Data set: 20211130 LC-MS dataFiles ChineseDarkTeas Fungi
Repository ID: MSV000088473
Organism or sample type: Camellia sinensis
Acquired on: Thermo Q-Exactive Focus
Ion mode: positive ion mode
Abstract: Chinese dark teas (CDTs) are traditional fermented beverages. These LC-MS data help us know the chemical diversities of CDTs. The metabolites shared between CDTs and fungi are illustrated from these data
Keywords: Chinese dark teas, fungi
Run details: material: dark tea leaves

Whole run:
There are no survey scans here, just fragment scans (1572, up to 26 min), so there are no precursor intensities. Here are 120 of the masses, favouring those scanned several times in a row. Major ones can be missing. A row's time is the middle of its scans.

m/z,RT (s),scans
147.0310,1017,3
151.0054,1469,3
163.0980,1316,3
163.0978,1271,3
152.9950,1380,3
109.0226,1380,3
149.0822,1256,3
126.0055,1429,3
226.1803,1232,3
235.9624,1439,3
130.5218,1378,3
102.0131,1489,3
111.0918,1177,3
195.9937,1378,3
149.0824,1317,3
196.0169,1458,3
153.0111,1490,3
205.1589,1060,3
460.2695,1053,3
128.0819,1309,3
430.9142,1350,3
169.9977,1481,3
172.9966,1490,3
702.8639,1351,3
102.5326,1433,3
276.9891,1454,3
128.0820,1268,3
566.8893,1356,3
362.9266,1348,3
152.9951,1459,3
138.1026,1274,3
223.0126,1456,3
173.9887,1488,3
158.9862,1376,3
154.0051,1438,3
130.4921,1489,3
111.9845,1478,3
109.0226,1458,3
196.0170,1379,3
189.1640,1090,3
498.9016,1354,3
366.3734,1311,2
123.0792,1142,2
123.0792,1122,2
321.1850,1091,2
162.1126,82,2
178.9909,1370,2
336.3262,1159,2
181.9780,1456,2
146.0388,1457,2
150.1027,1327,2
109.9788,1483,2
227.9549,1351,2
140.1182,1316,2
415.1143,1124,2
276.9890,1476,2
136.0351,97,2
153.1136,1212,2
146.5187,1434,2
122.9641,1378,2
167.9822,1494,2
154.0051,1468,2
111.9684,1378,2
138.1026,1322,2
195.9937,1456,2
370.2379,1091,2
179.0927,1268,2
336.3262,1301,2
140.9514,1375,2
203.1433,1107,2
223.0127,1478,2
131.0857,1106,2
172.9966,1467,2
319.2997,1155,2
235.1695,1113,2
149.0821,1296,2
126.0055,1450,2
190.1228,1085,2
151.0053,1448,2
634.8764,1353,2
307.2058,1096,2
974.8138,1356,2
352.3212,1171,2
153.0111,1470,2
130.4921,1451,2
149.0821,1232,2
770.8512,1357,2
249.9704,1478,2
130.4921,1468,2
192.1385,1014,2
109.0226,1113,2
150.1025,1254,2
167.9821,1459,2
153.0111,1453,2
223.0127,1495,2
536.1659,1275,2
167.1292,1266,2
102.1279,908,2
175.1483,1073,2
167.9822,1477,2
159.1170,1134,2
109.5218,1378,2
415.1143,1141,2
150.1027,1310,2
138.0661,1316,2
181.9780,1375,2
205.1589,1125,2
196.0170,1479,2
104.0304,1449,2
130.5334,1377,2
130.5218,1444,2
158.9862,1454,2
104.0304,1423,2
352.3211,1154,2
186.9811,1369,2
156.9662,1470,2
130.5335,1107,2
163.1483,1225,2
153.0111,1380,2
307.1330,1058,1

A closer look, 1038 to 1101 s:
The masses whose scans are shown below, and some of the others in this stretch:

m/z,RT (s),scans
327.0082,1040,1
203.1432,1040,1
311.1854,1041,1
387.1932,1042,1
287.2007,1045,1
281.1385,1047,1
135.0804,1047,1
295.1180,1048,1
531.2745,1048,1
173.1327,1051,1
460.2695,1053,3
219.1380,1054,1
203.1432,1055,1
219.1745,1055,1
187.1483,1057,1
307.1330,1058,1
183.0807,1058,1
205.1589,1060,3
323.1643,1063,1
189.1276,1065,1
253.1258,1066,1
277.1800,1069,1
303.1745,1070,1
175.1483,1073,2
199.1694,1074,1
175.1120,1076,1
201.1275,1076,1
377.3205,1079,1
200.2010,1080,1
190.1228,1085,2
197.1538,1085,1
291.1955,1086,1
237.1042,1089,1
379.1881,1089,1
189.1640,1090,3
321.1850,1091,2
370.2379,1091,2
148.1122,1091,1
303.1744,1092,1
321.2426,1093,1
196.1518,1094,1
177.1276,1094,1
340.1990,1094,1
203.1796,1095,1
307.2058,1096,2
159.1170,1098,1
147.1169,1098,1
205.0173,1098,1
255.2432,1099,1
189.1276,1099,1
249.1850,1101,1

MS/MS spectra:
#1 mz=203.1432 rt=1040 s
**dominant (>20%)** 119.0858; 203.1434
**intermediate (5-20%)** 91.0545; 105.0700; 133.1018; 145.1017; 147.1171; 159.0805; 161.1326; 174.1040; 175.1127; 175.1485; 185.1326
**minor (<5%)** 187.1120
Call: Composition C14H19O+; not identified further. Estimated probability 1.00.
Peaks: m/z 203.1434 C14H19O+ (precursor); m/z 187.1120 C13H15O+; m/z 185.1326 C14H17+; m/z 175.1485 C13H19+; m/z 175.1127 C12H15O+; m/z 174.1040 C12H14O+•; m/z 161.1326 C12H17+; m/z 159.0805 C11H11O+; m/z 147.1171 C11H15+; m/z 145.1017 C11H13+; m/z 133.1018 C10H13+; m/z 119.0858 C9H11+; m/z 105.0700 C8H9+; m/z 91.0545 C7H7+

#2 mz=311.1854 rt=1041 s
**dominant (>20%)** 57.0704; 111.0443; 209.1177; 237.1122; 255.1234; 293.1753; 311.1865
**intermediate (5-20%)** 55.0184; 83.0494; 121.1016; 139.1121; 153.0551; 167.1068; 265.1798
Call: Ion C17H27O5+, likely [M+H]+ of C17H26O5; structure open. Estimated probability 0.85.
Peaks: m/z 311.1865 C17H27O5+ (precursor); m/z 293.1753 C17H25O4+; m/z 265.1798 C16H25O3+; m/z 255.1234 C13H19O5+; m/z 237.1122 C13H17O4+; m/z 209.1177 C12H17O3+; m/z 167.1068 C10H15O2+; m/z 153.0551 C8H9O3+; m/z 139.1121 C9H15O+; m/z 121.1016 C9H13+; m/z 111.0443 C6H7O2+; m/z 83.0494 C5H7O+; m/z 57.0704 C4H9+; m/z 55.0184 C3H3O+

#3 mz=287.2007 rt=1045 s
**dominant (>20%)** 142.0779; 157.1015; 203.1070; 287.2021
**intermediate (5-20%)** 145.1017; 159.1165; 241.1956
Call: Composition C19H27O2+; not identified further. Estimated probability 0.98.
Peaks: m/z 287.2021 C19H27O2+ (precursor); m/z 241.1956 C18H25+; m/z 203.1070 C13H15O2+; m/z 159.1165 C12H15+; m/z 157.1015 C12H13+; m/z 145.1017 C11H13+; m/z 142.0779 C11H10+•

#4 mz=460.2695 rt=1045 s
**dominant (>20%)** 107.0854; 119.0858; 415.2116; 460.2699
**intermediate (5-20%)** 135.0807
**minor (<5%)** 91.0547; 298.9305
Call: Best ion formula, uncertain: C26H38NO6+. A better scan would help confirm this. Estimated probability 0.73.
Peaks: m/z 460.2699 C26H38NO6+ (precursor); m/z 415.2116 C24H31O6+; m/z 135.0807 C9H11O+; m/z 119.0858 C9H11+; m/z 107.0854 C8H11+; m/z 91.0547 C7H7+

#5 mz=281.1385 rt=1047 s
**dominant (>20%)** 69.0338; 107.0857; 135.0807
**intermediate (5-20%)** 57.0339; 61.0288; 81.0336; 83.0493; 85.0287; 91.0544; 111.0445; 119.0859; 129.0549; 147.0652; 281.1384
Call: Composition C15H21O5+; not identified further. Estimated probability 1.00.
Candidates for C15H22O6 [M+H-H2O]+, with the chance of each: Cc1ccc(C2OC(CO)C(O)C(C(O)CO)O2)cc1C 27%; Cc1ccc(C2OCC(O)C(C(O)C(O)CO)O2)cc1C 9%; Cc1ccc(C2OCC(O)C(C(O)C(O)CO)O2)c(C)c1 7%; something else 57%
Peaks: m/z 281.1384 C15H21O5+ (precursor); m/z 147.0652 C6H11O4+; m/z 135.0807 C9H11O+; m/z 129.0549 C6H9O3+; m/z 119.0859 C9H11+; m/z 111.0445 C6H7O2+; m/z 107.0857 C8H11+; m/z 91.0544 C7H7+; m/z 85.0287 C4H5O2+; m/z 83.0493 C5H7O+; m/z 81.0336 C5H5O+; m/z 69.0338 C4H5O+; m/z 61.0288 C2H5O2+; m/z 57.0339 C3H5O+

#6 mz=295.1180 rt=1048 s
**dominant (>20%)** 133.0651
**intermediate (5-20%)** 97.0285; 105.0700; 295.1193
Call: Composition C15H19O6+; not identified further. Estimated probability 1.00.
Peaks: m/z 295.1193 C15H19O6+ (precursor); m/z 133.0651 C9H9O+; m/z 105.0700 C8H9+; m/z 97.0285 C5H5O2+

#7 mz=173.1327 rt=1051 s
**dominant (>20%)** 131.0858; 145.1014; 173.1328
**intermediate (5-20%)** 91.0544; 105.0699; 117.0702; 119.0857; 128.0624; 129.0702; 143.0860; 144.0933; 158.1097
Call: Composition C13H17+; not identified further. Estimated probability 1.00.
Peaks: m/z 173.1328 C13H17+ (precursor); m/z 158.1097 C12H14+•; m/z 145.1014 C11H13+; m/z 143.0860 C11H11+; m/z 131.0858 C10H11+; m/z 129.0702 C10H9+; m/z 119.0857 C9H11+; m/z 117.0702 C9H9+; m/z 105.0699 C8H9+; m/z 91.0544 C7H7+

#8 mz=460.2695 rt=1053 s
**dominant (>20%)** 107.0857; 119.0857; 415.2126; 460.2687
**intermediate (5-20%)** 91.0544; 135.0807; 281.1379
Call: Best ion formula, uncertain: C26H38NO6+. A better scan would help confirm this. Estimated probability 0.70.
Peaks: m/z 460.2687 C26H38NO6+ (precursor); m/z 415.2126 C24H31O6+; m/z 281.1379 C15H21O5+; m/z 135.0807 C9H11O+; m/z 119.0857 C9H11+; m/z 107.0857 C8H11+; m/z 91.0544 C7H7+

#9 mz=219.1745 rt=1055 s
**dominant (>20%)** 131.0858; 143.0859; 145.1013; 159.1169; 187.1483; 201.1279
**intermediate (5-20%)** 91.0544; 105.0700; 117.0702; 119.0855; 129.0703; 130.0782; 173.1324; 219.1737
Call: Composition C15H23O+; not identified further. Estimated probability 1.00.
Peaks: m/z 219.1737 C15H23O+ (precursor); m/z 187.1483 C14H19+; m/z 173.1324 C13H17+; m/z 159.1169 C12H15+; m/z 145.1013 C11H13+; m/z 131.0858 C10H11+; m/z 130.0782 C10H10+•; m/z 119.0855 C9H11+; m/z 117.0702 C9H9+; m/z 105.0700 C8H9+; m/z 91.0544 C7H7+

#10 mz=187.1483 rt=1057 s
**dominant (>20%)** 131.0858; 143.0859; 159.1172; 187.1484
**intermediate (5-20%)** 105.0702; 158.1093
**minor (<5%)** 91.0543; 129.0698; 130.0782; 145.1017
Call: Composition C14H19+; not identified further. Estimated probability 0.99.
Peaks: m/z 187.1484 C14H19+ (precursor); m/z 159.1172 C12H15+; m/z 158.1093 C12H14+•; m/z 145.1017 C11H13+; m/z 143.0859 C11H11+; m/z 131.0858 C10H11+; m/z 129.0698 C10H9+; m/z 105.0702 C8H9+; m/z 91.0543 C7H7+

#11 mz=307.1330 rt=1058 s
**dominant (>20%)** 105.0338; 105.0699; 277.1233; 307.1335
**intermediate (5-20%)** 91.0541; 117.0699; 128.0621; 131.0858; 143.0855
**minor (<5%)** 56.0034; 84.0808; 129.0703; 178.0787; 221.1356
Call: Composition C20H19O3+; not identified further. Estimated probability 0.99.
Peaks: m/z 307.1335 C20H19O3+ (precursor); m/z 277.1233 C19H17O2+; m/z 143.0855 C11H11+; m/z 131.0858 C10H11+; m/z 129.0703 C10H9+; m/z 128.0621 C10H8+•; m/z 117.0699 C9H9+; m/z 105.0699 C8H9+; m/z 105.0338 C7H5O+; m/z 91.0541 C7H7+

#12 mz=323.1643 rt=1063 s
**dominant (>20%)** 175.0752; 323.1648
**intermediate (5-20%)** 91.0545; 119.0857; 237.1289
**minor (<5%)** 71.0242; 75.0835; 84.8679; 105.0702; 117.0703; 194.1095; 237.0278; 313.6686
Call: Composition C21H23O3+; not identified further. Estimated probability 0.99.
Peaks: m/z 323.1648 C21H23O3+ (precursor); m/z 194.1095 C15H14+•; m/z 175.0752 C11H11O2+; m/z 119.0857 C9H11+; m/z 117.0703 C9H9+; m/z 105.0702 C8H9+; m/z 91.0545 C7H7+

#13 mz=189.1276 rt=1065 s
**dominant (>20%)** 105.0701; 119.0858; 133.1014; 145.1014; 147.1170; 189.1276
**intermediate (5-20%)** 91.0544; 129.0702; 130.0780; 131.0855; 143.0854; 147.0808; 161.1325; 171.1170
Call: Composition C13H17O+; not identified further. Estimated probability 1.00.
Peaks: m/z 189.1276 C13H17O+ (precursor); m/z 171.1170 C13H15+; m/z 161.1325 C12H17+; m/z 147.1170 C11H15+; m/z 147.0808 C10H11O+; m/z 145.1014 C11H13+; m/z 143.0854 C11H11+; m/z 133.1014 C10H13+; m/z 131.0855 C10H11+; m/z 130.0780 C10H10+•; m/z 129.0702 C10H9+; m/z 119.0858 C9H11+; m/z 105.0701 C8H9+; m/z 91.0544 C7H7+

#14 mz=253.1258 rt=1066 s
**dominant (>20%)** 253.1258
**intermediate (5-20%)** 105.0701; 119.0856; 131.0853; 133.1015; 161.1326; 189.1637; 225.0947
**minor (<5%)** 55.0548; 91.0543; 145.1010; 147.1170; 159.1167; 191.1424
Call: Composition C14H21O2S+; not identified further. Estimated probability 0.98.
Peaks: m/z 253.1258 C14H21O2S+ (precursor); m/z 225.0947 C12H17O2S+; m/z 189.1637 C14H21+; m/z 161.1326 C12H17+; m/z 159.1167 C12H15+; m/z 147.1170 C11H15+; m/z 145.1010 C11H13+; m/z 133.1015 C10H13+; m/z 131.0853 C10H11+; m/z 119.0856 C9H11+; m/z 105.0701 C8H9+; m/z 91.0543 C7H7+; m/z 55.0548 C4H7+

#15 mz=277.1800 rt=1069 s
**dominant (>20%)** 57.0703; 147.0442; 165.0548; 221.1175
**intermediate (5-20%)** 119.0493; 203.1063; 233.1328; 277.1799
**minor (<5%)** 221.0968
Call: Composition C17H25O3+; not identified further. Estimated probability 1.00. Likely class: Cinnamic acids and derivatives.
Peaks: m/z 277.1799 C17H25O3+ (precursor); m/z 221.1175 C13H17O3+; m/z 203.1063 C13H15O2+; m/z 165.0548 C9H9O3+; m/z 147.0442 C9H7O2+; m/z 119.0493 C8H7O+; m/z 57.0703 C4H9+

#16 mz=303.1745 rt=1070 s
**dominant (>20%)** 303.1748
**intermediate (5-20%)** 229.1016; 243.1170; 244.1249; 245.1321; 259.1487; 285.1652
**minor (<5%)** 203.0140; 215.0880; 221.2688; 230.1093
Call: Composition C22H23O+; not identified further. Estimated probability 0.98.
Peaks: m/z 303.1748 C22H23O+ (precursor); m/z 285.1652 C22H21+; m/z 259.1487 C20H19+; m/z 245.1321 C19H17+; m/z 244.1249 C19H16+•; m/z 243.1170 C19H15+; m/z 230.1093 C18H14+•; m/z 229.1016 C18H13+

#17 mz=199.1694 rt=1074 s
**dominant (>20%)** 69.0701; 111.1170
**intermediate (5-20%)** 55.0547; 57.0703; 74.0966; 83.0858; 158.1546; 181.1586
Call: Composition C12H23O2+; not identified further. Estimated probability 1.00.
Peaks: m/z 181.1586 C12H21O+; m/z 111.1170 C8H15+; m/z 83.0858 C6H11+; m/z 69.0701 C5H9+; m/z 57.0703 C4H9+; m/z 55.0547 C4H7+

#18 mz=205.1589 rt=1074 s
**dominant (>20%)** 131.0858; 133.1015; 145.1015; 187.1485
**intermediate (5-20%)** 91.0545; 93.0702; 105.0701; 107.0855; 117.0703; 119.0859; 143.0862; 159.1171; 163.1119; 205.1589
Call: Composition C14H21O+; not identified further. Estimated probability 1.00.
Candidates for C14H22O2 [M+H-H2O]+, with the chance of each: 1-[3-(2-hydroxy-2-methylpropyl)phenyl]-2-methylpropan-2-ol, CC(C)(O)Cc1cccc(CC(C)(C)O)c1 6%; 1-[4-(2-hydroxy-2-methylpropyl)phenyl]-2-methylpropan-2-ol, CC(C)(O)Cc1ccc(CC(C)(C)O)cc1 4%; 1-[4-(1-hydroxy-2-methylpropyl)phenyl]-2-methylpropan-1-ol, CC(C)C(O)c1ccc(C(O)C(C)C)cc1 3%; something else 87%
Peaks: m/z 205.1589 C14H21O+ (precursor); m/z 187.1485 C14H19+; m/z 163.1119 C11H15O+; m/z 159.1171 C12H15+; m/z 145.1015 C11H13+; m/z 143.0862 C11H11+; m/z 133.1015 C10H13+; m/z 131.0858 C10H11+; m/z 119.0859 C9H11+; m/z 117.0703 C9H9+; m/z 107.0855 C8H11+; m/z 105.0701 C8H9+; m/z 93.0702 C7H9+; m/z 91.0545 C7H7+

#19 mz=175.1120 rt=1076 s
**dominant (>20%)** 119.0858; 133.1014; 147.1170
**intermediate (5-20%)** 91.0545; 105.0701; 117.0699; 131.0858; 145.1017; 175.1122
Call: Composition C12H15O+; not identified further. Estimated probability 1.00.
Peaks: m/z 175.1122 C12H15O+ (precursor); m/z 147.1170 C11H15+; m/z 145.1017 C11H13+; m/z 133.1014 C10H13+; m/z 131.0858 C10H11+; m/z 119.0858 C9H11+; m/z 117.0699 C9H9+; m/z 105.0701 C8H9+; m/z 91.0545 C7H7+

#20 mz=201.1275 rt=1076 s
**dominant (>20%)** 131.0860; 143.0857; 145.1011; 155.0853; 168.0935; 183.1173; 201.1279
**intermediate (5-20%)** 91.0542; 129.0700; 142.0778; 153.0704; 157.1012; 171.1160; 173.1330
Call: Composition C14H17O+; not identified further. Estimated probability 0.98.
Peaks: m/z 201.1279 C14H17O+ (precursor); m/z 183.1173 C14H15+; m/z 173.1330 C13H17+; m/z 168.0935 C13H12+•; m/z 157.1012 C12H13+; m/z 155.0853 C12H11+; m/z 153.0704 C12H9+; m/z 145.1011 C11H13+; m/z 143.0857 C11H11+; m/z 142.0778 C11H10+•; m/z 131.0860 C10H11+; m/z 129.0700 C10H9+; m/z 91.0542 C7H7+

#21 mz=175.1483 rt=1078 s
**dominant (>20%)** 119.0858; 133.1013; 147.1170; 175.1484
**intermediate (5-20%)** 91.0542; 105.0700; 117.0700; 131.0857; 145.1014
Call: Composition C13H19+; not identified further. Estimated probability 1.00.
Peaks: m/z 175.1484 C13H19+ (precursor); m/z 147.1170 C11H15+; m/z 145.1014 C11H13+; m/z 133.1013 C10H13+; m/z 131.0857 C10H11+; m/z 119.0858 C9H11+; m/z 117.0700 C9H9+; m/z 105.0700 C8H9+; m/z 91.0542 C7H7+

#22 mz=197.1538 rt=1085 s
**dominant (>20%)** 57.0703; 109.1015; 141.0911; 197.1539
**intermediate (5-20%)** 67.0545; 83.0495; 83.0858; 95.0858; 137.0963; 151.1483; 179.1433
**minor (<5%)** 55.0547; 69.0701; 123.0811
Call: Ion C12H21O2+, likely [M+H]+ of C12H20O2; structure open. Estimated probability 0.96.
Candidates for C12H20O2 [M+H]+, with the chance of each: 3,4,5-Trimethyl-5-pentyl-5H-furan-2-one, CCCCCC1(C)OC(=O)C(C)=C1C 5%; 5-(2,2-dimethylpropyl)-2,2,4-trimethylfuran-3-one, CC1=C(CC(C)(C)C)OC(C)(C)C1=O 4%; 2,4-ditert-butyl-2H-furan-5-one, CC(C)(C)C1=CC(C(C)(C)C)OC1=O 3%; 2,3-ditert-butyl-2H-furan-5-one, CC(C)(C)C1=CC(=O)OC1C(C)(C)C 3%; something else 85%
Peaks: m/z 197.1539 C12H21O2+ (precursor); m/z 179.1433 C12H19O+; m/z 151.1483 C11H19+; m/z 141.0911 C8H13O2+; m/z 137.0963 C9H13O+; m/z 123.0811 C8H11O+; m/z 109.1015 C8H13+; m/z 95.0858 C7H11+; m/z 83.0858 C6H11+; m/z 83.0495 C5H7O+; m/z 69.0701 C5H9+; m/z 67.0545 C5H7+; m/z 57.0703 C4H9+; m/z 55.0547 C4H7+

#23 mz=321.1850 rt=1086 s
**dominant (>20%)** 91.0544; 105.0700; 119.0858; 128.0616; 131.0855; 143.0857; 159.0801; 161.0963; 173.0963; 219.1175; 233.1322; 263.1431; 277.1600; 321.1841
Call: Composition C22H25O2+; not identified further. Estimated probability 0.98.
Peaks: m/z 321.1841 C22H25O2+ (precursor); m/z 277.1600 C20H21O+; m/z 263.1431 C19H19O+; m/z 233.1322 C18H17+; m/z 219.1175 C17H15+; m/z 173.0963 C12H13O+; m/z 161.0963 C11H13O+; m/z 159.0801 C11H11O+; m/z 143.0857 C11H11+; m/z 131.0855 C10H11+; m/z 128.0616 C10H8+•; m/z 119.0858 C9H11+; m/z 105.0700 C8H9+; m/z 91.0544 C7H7+

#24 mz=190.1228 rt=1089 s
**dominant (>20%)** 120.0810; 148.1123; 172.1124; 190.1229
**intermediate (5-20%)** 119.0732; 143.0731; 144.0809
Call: Ion C12H16NO+, likely [M+H]+ of C12H15NO; structure open. Estimated probability 0.91.
Peaks: m/z 190.1229 C12H16NO+ (precursor); m/z 172.1124 C12H14N+; m/z 148.1123 C10H14N+; m/z 144.0809 C10H10N+; m/z 143.0731 C10H9N+•; m/z 120.0810 C8H10N+; m/z 119.0732 C8H9N+•

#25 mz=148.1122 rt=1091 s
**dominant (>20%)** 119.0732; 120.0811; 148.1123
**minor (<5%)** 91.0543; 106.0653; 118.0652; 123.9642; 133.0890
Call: Composition C10H14N+; not identified further. Estimated probability 1.00.
Peaks: m/z 148.1123 C10H14N+ (precursor); m/z 120.0811 C8H10N+; m/z 119.0732 C8H9N+•; m/z 118.0652 C8H8N+; m/z 106.0653 C7H8N+; m/z 91.0543 C7H7+

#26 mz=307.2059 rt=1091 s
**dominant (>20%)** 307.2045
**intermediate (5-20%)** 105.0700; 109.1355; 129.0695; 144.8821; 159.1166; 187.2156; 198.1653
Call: Best ion formula, uncertain: C22H27O+. Estimated probability 0.51.
Candidates for C22H26O [M+H]+, with the chance of each: C#CC1=CC2=CCC3C(CCC4(C)C3CCC4(O)C#C)C2CC1 20%; 1,3-bis(3,4-dimethylphenyl)hexa-1,3-dien-1-ol, CCC=C(C=C(O)c1ccc(C)c(C)c1)c1ccc(C)c(C)c1 3%; something else 77%
Peaks: m/z 307.2045 C22H27O+ (precursor); m/z 159.1166 C12H15+; m/z 129.0695 C10H9+; m/z 105.0700 C8H9+

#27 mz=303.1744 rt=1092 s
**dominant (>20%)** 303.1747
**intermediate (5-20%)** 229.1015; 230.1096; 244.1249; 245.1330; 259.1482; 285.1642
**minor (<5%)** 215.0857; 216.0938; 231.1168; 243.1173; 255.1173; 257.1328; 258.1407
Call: Composition C22H23O+; not identified further. Estimated probability 0.98.
Peaks: m/z 303.1747 C22H23O+ (precursor); m/z 285.1642 C22H21+; m/z 259.1482 C20H19+; m/z 258.1407 C20H18+•; m/z 257.1328 C20H17+; m/z 255.1173 C20H15+; m/z 245.1330 C19H17+; m/z 244.1249 C19H16+•; m/z 243.1173 C19H15+; m/z 231.1168 C18H15+; m/z 230.1096 C18H14+•; m/z 229.1015 C18H13+; m/z 216.0938 C17H12+•; m/z 215.0857 C17H11+

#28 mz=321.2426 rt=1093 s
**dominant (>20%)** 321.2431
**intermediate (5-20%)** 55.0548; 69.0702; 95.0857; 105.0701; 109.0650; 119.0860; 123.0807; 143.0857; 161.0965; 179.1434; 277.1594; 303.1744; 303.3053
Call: Composition C20H33O3+; not identified further. Estimated probability 1.00.
Peaks: m/z 321.2431 C20H33O3+ (precursor); m/z 179.1434 C12H19O+; m/z 161.0965 C11H13O+; m/z 143.0857 C11H11+; m/z 123.0807 C8H11O+; m/z 119.0860 C9H11+; m/z 109.0650 C7H9O+; m/z 105.0701 C8H9+; m/z 95.0857 C7H11+; m/z 69.0702 C5H9+; m/z 55.0548 C4H7+

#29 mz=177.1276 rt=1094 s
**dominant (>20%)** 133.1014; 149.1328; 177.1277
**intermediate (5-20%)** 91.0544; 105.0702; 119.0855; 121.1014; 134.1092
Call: Composition C12H17O+; not identified further. Estimated probability 1.00. Likely class: Benzene and substituted derivatives.
Peaks: m/z 177.1277 C12H17O+ (precursor); m/z 149.1328 C11H17+; m/z 134.1092 C10H14+•; m/z 133.1014 C10H13+; m/z 121.1014 C9H13+; m/z 119.0855 C9H11+; m/z 105.0702 C8H9+; m/z 91.0544 C7H7+

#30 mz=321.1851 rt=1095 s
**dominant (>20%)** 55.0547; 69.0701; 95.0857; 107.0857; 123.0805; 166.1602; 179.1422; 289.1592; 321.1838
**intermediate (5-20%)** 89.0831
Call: Composition C22H25O2+; not identified further. A better scan would help confirm this. Estimated probability 0.94.
Peaks: m/z 321.1838 C22H25O2+ (precursor); m/z 289.1592 C21H21O+; m/z 123.0805 C8H11O+; m/z 107.0857 C8H11+; m/z 95.0857 C7H11+; m/z 69.0701 C5H9+; m/z 55.0547 C4H7+

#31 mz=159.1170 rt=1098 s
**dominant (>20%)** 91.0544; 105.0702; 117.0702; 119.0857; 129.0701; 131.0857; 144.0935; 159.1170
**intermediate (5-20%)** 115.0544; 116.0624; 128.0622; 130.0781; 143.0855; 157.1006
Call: Composition C12H15+; not identified further. Estimated probability 1.00.
Peaks: m/z 159.1170 C12H15+ (precursor); m/z 144.0935 C11H12+•; m/z 143.0855 C11H11+; m/z 131.0857 C10H11+; m/z 130.0781 C10H10+•; m/z 129.0701 C10H9+; m/z 119.0857 C9H11+; m/z 117.0702 C9H9+; m/z 115.0544 C9H7+; m/z 105.0702 C8H9+; m/z 91.0544 C7H7+

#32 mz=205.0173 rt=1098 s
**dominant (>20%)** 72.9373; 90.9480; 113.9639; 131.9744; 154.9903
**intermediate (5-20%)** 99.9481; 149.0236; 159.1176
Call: Likely inorganic or metal-containing ion. Estimated probability 0.80.

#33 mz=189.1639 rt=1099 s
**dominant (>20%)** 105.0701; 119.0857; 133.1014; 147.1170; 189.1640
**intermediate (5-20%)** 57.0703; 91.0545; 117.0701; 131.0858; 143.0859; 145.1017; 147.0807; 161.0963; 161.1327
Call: Composition C14H21+; not identified further. Estimated probability 1.00.
Peaks: m/z 189.1640 C14H21+ (precursor); m/z 161.1327 C12H17+; m/z 147.1170 C11H15+; m/z 145.1017 C11H13+; m/z 133.1014 C10H13+; m/z 131.0858 C10H11+; m/z 119.0857 C9H11+; m/z 117.0701 C9H9+; m/z 105.0701 C8H9+; m/z 91.0545 C7H7+; m/z 57.0703 C4H9+

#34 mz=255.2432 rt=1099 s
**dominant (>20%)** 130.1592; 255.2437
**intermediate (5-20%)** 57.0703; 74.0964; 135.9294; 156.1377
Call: Ion C15H31N2O+, likely [M+H]+ of C15H30N2O; structure open. Estimated probability 0.98. Likely class: Organic carbonic acids and derivatives.
Candidates for C15H30N2O [M+H]+, with the chance of each: 3-cyclohexyl-1,1-bis(2-methylpropyl)urea, CC(C)CN(CC(C)C)C(=O)NC1CCCCC1 34%; 1,1-dibutyl-3-cyclohexylurea, CCCCN(CCCC)C(=O)NC1CCCCC1 14%; something else 52%
Peaks: m/z 255.2437 C15H31N2O+ (precursor); m/z 156.1377 C9H18NO+; m/z 130.1592 C8H20N+; m/z 74.0964 C4H12N+; m/z 57.0703 C4H9+

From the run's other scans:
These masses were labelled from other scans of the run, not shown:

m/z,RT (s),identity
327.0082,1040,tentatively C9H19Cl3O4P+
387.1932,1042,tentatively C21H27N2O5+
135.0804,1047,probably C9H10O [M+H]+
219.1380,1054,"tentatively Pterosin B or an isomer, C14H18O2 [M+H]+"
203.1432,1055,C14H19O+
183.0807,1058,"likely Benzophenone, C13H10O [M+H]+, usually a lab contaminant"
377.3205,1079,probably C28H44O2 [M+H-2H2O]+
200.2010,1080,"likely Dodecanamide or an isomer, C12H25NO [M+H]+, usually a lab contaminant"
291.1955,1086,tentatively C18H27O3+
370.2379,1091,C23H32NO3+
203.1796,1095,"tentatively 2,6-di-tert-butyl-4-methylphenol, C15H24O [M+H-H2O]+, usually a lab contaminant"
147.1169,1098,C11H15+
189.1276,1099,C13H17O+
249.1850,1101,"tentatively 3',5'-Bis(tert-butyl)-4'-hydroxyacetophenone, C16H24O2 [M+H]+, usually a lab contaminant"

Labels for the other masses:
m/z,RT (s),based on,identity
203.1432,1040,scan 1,C14H19O+
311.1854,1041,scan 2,probably C17H26O5 [M+H]+
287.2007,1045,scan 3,C19H27O2+
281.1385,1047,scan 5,C15H21O5+
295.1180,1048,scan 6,C15H19O6+
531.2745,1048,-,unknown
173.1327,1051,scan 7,C13H17+
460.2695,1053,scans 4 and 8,tentatively C26H38NO6+
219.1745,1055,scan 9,C15H23O+
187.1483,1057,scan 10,C14H19+
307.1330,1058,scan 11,C20H19O3+
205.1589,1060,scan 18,C14H21O+
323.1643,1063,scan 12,C21H23O3+
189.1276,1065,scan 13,C13H17O+
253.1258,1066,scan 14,C14H21O2S+
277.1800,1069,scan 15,C17H25O3+
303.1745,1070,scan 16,C22H23O+
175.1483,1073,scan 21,C13H19+
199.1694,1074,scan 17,C12H23O2+
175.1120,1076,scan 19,C12H15O+
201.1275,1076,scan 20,C14H17O+
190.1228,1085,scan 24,probably C12H15NO [M+H]+
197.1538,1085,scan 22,probably C12H20O2 [M+H]+
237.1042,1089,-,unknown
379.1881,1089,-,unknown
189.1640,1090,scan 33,C14H21+
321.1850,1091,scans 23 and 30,C22H25O2+
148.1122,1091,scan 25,C10H14N+
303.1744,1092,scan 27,C22H23O+
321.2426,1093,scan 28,C20H33O3+
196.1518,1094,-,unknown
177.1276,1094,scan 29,C12H17O+
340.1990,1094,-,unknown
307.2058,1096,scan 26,tentatively C22H27O+
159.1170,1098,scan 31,C12H15+
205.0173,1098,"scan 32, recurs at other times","probably an inorganic or metal-containing ion (perhaps background, or a peak's tail)"
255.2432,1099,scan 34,probably C15H30N2O [M+H]+